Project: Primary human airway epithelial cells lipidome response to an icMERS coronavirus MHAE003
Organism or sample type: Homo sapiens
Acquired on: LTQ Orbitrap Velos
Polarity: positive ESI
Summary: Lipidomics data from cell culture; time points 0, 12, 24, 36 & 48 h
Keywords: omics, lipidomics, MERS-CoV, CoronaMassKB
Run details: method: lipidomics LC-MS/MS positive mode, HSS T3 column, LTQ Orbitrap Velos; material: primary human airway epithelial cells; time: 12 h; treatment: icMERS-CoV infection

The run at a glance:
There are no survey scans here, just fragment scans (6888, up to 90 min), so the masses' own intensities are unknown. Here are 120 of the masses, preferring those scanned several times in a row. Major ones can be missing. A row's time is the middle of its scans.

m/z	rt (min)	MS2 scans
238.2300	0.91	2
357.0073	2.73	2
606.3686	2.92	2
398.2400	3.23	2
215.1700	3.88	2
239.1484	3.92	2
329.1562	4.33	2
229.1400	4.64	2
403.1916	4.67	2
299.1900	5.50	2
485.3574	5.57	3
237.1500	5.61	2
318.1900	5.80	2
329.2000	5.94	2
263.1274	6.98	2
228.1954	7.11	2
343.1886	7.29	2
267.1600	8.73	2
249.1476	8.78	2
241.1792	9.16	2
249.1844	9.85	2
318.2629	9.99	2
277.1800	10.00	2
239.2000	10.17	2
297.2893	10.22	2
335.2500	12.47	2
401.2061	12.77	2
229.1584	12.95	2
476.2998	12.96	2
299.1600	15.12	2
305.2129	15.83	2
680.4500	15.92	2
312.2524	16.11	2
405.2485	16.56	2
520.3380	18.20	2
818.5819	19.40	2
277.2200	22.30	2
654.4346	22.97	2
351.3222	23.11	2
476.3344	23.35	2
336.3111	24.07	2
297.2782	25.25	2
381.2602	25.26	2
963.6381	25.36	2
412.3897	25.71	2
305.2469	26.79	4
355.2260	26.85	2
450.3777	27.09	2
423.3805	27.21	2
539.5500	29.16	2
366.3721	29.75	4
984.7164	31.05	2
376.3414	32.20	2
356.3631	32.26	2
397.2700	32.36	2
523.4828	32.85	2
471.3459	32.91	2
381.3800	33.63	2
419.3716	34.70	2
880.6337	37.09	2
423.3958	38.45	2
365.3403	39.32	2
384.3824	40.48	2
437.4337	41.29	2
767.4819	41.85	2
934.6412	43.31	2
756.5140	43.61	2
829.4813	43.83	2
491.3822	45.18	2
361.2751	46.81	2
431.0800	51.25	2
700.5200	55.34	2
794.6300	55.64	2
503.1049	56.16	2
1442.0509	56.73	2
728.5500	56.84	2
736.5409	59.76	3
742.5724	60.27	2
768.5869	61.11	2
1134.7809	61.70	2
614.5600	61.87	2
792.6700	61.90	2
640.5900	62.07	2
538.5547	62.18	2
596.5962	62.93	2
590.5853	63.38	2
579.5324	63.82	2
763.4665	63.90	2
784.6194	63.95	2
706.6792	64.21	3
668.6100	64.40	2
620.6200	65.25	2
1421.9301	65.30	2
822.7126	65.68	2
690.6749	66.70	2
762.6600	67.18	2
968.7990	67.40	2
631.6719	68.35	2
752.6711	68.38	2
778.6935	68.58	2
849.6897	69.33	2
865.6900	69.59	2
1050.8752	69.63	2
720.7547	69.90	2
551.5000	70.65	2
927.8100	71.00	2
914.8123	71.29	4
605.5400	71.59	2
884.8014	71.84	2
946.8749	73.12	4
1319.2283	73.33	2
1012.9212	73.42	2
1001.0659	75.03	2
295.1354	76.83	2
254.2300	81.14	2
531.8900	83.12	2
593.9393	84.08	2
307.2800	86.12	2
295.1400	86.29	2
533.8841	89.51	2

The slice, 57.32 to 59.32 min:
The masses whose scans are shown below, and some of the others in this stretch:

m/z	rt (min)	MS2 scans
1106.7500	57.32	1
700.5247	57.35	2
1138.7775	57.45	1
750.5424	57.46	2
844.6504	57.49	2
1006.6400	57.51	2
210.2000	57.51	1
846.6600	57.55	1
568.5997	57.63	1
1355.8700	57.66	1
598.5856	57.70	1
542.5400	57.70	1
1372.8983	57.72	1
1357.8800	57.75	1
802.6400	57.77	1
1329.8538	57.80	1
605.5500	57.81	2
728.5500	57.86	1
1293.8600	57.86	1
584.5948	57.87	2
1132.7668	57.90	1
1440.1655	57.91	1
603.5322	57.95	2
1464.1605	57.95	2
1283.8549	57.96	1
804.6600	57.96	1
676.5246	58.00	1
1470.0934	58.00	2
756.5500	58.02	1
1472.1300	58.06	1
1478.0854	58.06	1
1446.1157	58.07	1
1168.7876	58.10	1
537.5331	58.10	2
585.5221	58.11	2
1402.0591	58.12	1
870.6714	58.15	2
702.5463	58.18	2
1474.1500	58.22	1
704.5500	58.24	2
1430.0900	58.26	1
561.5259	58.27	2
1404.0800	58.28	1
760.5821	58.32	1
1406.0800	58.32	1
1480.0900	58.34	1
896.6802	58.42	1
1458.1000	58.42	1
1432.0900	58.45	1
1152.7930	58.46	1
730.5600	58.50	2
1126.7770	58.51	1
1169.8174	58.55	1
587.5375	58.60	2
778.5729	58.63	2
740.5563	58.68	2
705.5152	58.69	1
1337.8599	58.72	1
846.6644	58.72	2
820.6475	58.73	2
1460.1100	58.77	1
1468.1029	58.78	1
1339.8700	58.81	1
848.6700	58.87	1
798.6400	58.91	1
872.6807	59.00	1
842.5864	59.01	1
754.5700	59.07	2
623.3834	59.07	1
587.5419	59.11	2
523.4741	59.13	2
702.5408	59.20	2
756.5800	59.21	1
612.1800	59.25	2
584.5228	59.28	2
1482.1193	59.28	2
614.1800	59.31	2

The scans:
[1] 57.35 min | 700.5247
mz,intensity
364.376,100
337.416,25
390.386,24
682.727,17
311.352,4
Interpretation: The ion is C39H75NO7P+. A better scan would help confirm this. Much of the strong signal is not assigned to this ion.

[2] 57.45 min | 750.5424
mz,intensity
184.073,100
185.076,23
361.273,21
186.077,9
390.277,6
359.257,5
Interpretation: Ion formula probably C43H77NO7P+. Class: Glycerophospholipids.
Peak formulas, by exact mass:
184.073 C5H15NO4P+
359.257 C23H35O3+
361.273 C23H37O3+

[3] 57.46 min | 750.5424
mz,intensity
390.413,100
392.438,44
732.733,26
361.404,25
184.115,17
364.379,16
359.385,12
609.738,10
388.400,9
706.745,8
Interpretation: Ion formula probably C43H77NO7P+. A better scan would help confirm this.

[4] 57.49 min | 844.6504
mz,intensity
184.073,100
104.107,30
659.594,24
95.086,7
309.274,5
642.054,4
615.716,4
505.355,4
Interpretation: Fragments with one fitting formula: 104.107 C5H14NO+, 95.086 C7H11+.

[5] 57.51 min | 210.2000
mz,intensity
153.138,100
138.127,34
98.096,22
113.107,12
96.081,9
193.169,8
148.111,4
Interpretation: No confident match or formula.

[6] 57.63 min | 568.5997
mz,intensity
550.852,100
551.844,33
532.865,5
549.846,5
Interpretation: The ion is C37H78NO2+. A better scan would help confirm this.

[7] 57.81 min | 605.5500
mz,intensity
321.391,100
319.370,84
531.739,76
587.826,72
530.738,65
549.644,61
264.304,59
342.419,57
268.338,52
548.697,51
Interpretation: The ion is C39H73O4+. A better scan would help confirm this.

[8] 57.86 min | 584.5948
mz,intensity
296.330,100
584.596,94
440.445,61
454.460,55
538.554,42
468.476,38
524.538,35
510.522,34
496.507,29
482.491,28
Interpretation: Ion formula probably C37H78NO3+.
Peak formulas, by exact mass:
296.330 C20H42N+
440.445 C28H58NO2+ (C9H20O lost)
454.460 C29H60NO2+ (C8H18O lost)
468.476 C30H62NO2+ (C7H16O lost)
482.491 C31H64NO2+ (C6H14O lost)
496.507 C32H66NO2+ (C5H12O lost)
510.522 C33H68NO2+ (C4H10O lost)
524.538 C34H70NO2+ (C3H8O lost)
538.554 C35H72NO2+ (C2H6O lost)
584.596 precursor

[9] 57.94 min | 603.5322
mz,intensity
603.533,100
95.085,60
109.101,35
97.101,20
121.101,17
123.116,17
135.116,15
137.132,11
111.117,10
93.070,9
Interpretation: Likely formula C39H72O5 ([M+H-H2O]+, ion C39H71O4+). Class: Glycerolipids.
Peak formulas, by exact mass:
93.070 C7H9+
95.085 C7H11+
97.101 C7H13+
109.101 C8H13+
111.117 C8H15+
121.101 C9H13+
123.116 C9H15+
135.116 C10H15+
137.132 C10H17+
603.533 precursor

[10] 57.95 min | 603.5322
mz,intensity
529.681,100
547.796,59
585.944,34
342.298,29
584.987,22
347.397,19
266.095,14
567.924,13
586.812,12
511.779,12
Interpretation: The ion is C39H71O4+. A better scan would help confirm this.

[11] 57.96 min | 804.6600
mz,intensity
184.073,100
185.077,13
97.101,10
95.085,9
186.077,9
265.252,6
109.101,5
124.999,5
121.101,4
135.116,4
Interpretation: Fragments with one fitting formula: 97.101 C7H13+, 95.085 C7H11+.

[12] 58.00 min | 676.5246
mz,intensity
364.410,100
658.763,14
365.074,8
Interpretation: Ion formula probably C37H75NO7P+. A better scan would help confirm this.

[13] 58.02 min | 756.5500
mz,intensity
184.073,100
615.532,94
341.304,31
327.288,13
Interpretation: The ion is C42H79NO8P+. Class: Glycerophospholipids.
Peak formulas, by exact mass:
184.073 C5H15NO4P+
327.288 C20H39O3+
341.304 C21H41O3+
615.532 C40H71O4+ (C2H8NO4P lost)

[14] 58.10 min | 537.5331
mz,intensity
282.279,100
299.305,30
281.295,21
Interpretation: [M+H]+ of C34H68N2O2; probably N-[2-(hexadecanoylamino)ethyl]hexadecanamide, CCCCCCCCCCCCCCCC(=O)NCCNC(=O)CCCCCCCCCCCCCCC or a near isomer.
Peak formulas, by exact mass:
281.295 C18H37N2+
282.279 C18H36NO+
299.305 C18H39N2O+

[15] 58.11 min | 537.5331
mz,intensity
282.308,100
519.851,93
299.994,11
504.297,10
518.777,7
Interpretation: The ion is C34H69N2O2+. A better scan would help confirm this. Much of the strong signal is not assigned to this ion.

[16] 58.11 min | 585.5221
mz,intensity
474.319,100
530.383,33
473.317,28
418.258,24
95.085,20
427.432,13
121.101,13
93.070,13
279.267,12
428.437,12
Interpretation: Fragments with one fitting formula: 121.101 C9H13+, 95.085 C7H11+, 93.070 C7H9+.

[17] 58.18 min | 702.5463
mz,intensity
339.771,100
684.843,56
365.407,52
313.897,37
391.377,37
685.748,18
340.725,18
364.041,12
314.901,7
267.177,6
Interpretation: The ion is C39H77NO7P+. A better scan would help confirm this. Much of the strong signal is not assigned to this ion.

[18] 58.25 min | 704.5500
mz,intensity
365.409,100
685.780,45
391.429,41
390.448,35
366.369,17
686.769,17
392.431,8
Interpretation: Ion formula probably C39H77NO7P+. The selected precursor is its M+2 isotope peak.

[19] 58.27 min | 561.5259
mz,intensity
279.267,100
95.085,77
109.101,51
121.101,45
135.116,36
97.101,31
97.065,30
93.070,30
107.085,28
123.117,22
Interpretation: Likely formula C37H68O3 ([M+H]+, ion C37H69O3+).
Peak formulas, by exact mass:
93.070 C7H9+
95.085 C7H11+
97.065 C6H9O+
97.101 C7H13+
107.085 C8H11+
109.101 C8H13+
121.101 C9H13+
123.117 C9H15+
135.116 C10H15+
279.267 C19H35O+

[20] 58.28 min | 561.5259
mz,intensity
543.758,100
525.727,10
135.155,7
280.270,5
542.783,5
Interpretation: Ion formula probably C37H69O3+. A better scan would help confirm this. Much of the strong signal is not assigned to this ion.

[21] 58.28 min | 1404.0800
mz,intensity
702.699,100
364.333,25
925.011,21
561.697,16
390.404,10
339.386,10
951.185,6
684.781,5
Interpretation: Ion formula probably C78H153N2O14P2+. Another ion of the same compound would help confirm this. Much of the strong signal is not assigned to this ion.

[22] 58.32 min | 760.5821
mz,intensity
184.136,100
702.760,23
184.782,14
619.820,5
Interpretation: Ion formula probably C42H83NO8P+. A better scan would help confirm this. Much of the strong signal is not assigned to this ion.

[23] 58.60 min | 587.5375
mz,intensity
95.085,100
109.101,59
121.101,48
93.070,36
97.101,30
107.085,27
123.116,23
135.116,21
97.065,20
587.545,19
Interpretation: Ion formula probably C39H71O3+.
Peak formulas, by exact mass:
93.070 C7H9+
95.085 C7H11+
97.065 C6H9O+
97.101 C7H13+
107.085 C8H11+
109.101 C8H13+
121.101 C9H13+
123.116 C9H15+
135.116 C10H15+
587.545 precursor

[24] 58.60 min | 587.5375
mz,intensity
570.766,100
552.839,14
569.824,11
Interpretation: Ion formula probably C39H71O3+. A better scan would help confirm this. Much of the strong signal is not assigned to this ion.

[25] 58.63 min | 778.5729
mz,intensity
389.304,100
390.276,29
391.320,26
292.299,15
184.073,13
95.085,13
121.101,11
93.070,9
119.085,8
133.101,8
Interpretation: The ion is C45H81NO7P+. Class: Glycerophospholipids.
Peak formulas, by exact mass:
93.070 C7H9+
95.085 C7H11+
119.085 C9H11+
121.101 C9H13+
133.101 C10H13+
184.073 C5H15NO4P+
292.299 C20H38N+
389.304 C25H41O3+
390.276 C20H41NO4P+
391.320 C25H43O3+

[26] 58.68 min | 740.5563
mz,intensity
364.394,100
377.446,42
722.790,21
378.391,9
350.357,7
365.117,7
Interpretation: A weak lead: PC 34:2, C42H80NO8P, [M+H-H2O]+.
Peak formulas, by exact mass:
364.394 C25H50N+

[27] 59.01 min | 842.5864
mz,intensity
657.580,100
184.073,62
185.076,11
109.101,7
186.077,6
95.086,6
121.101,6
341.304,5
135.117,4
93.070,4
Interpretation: Fragments are those of a phosphatidylserine. Mass fits PS 40:3, C46H84NO10P, as [M+H]+.
Peak formulas, by exact mass:
93.070 C7H9+
95.086 C7H11+
109.101 C8H13+
121.101 C9H13+
135.117 C10H15+
341.304 C21H41O3+
657.580 C43H77O4+ (C3H8NO6P lost)

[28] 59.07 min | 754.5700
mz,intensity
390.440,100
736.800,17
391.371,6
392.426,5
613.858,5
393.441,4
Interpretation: The ion is C43H81NO7P+. A better scan would help confirm this. Much of the strong signal is not assigned to this ion.

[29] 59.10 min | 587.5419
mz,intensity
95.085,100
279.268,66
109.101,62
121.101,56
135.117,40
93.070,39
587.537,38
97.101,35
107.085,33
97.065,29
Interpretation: Ion formula probably C39H71O3+.
Peak formulas, by exact mass:
93.070 C7H9+
95.085 C7H11+
97.065 C6H9O+
97.101 C7H13+
107.085 C8H11+
109.101 C8H13+
121.101 C9H13+
135.117 C10H15+
279.268 C19H35O+
587.537 precursor

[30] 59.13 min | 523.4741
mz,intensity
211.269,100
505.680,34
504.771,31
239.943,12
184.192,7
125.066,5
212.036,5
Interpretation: The ion is C33H63O4+. A better scan would help confirm this.

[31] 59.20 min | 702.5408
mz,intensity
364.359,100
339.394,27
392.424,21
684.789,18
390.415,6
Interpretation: A weak lead: PE 34:0, C39H78NO8P, [M+H-H2O]+. A better scan would help confirm this.
Peak formulas, by exact mass:
364.359 C24H46NO+
392.424 C27H54N+

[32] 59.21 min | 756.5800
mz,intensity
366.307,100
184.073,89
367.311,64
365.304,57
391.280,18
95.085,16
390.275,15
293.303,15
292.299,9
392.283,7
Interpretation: Fragments with one fitting formula: 95.085 C7H11+.

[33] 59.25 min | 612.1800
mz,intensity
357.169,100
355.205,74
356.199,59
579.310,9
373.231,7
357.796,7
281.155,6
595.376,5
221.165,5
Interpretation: Likely siloxane background ion. A better scan would help confirm this.

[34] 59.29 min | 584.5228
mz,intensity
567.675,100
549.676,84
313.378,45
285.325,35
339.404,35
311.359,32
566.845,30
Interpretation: Ion formula probably C35H70NO5+. Much of the strong signal is not assigned to this ion.

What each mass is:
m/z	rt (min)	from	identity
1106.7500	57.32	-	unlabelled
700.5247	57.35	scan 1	probably C39H75NO7P+ (the spectrum may be mixed)
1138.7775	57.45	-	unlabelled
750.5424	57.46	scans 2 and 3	tentatively C43H77NO7P+
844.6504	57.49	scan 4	unlabelled
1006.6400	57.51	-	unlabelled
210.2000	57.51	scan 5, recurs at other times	unlabelled (perhaps background, or a peak's tail)
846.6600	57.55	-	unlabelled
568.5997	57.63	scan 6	probably C37H78NO2+
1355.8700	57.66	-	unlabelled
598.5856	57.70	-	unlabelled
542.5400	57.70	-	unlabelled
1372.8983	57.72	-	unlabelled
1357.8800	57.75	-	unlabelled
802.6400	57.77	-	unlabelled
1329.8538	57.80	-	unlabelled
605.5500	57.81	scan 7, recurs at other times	probably C39H73O4+ (perhaps background, or a peak's tail)
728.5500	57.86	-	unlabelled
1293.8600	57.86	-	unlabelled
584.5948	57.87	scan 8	tentatively C37H78NO3+
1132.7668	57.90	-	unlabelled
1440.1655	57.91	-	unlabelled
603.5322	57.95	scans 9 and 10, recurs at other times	probably C39H72O5 [M+H-H2O]+ (perhaps background, or a peak's tail)
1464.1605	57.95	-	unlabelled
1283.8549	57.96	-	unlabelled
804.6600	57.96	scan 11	unlabelled
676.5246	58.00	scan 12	tentatively C37H75NO7P+
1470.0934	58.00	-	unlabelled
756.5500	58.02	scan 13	C42H79NO8P+
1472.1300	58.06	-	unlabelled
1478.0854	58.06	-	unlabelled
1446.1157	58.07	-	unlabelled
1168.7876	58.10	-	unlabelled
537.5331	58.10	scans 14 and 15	likely N-[2-(hexadecanoylamino)ethyl]hexadecanamide or an isomer, C34H68N2O2 [M+H]+, usually a lab contaminant
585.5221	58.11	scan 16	unlabelled
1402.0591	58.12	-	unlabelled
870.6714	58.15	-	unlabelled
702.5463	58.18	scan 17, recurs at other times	probably C39H77NO7P+ (the spectrum may be mixed) (perhaps background, or a peak's tail)
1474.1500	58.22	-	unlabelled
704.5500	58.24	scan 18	perhaps an isotope peak of C39H77NO7P+
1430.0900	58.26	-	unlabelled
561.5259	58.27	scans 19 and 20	probably C37H68O3 [M+H]+
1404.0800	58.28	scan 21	tentatively C78H153N2O14P2+ (the spectrum may be mixed)
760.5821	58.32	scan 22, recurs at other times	tentatively C42H83NO8P+ (the spectrum may be mixed) (perhaps background, or a peak's tail)
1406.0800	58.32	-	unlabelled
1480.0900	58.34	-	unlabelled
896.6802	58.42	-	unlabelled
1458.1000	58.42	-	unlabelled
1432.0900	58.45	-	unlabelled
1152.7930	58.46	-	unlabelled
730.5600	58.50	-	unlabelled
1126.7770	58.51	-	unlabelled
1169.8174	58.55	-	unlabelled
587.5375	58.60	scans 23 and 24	tentatively C39H71O3+
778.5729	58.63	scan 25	C45H81NO7P+
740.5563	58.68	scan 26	tentatively PC 34:2, C42H80NO8P [M+H-H2O]+
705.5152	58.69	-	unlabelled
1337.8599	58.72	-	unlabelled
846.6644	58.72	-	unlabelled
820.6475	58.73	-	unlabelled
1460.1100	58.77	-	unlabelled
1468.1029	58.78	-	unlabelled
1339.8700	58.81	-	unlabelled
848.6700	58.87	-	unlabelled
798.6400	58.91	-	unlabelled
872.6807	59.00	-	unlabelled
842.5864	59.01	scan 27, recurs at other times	PS 40:3, C46H84NO10P [M+H]+ (perhaps background, or a peak's tail)
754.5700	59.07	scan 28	probably C43H81NO7P+ (the spectrum may be mixed)
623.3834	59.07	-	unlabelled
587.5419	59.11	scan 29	tentatively C39H71O3+
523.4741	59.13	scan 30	probably C33H63O4+
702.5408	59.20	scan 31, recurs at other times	tentatively PE 34:0, C39H78NO8P [M+H-H2O]+ (perhaps background, or a peak's tail)
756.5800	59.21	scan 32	unlabelled
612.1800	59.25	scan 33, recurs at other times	probably a siloxane background ion (perhaps background, or a peak's tail)
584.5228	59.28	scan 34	tentatively C35H70NO5+ (the spectrum may be mixed)
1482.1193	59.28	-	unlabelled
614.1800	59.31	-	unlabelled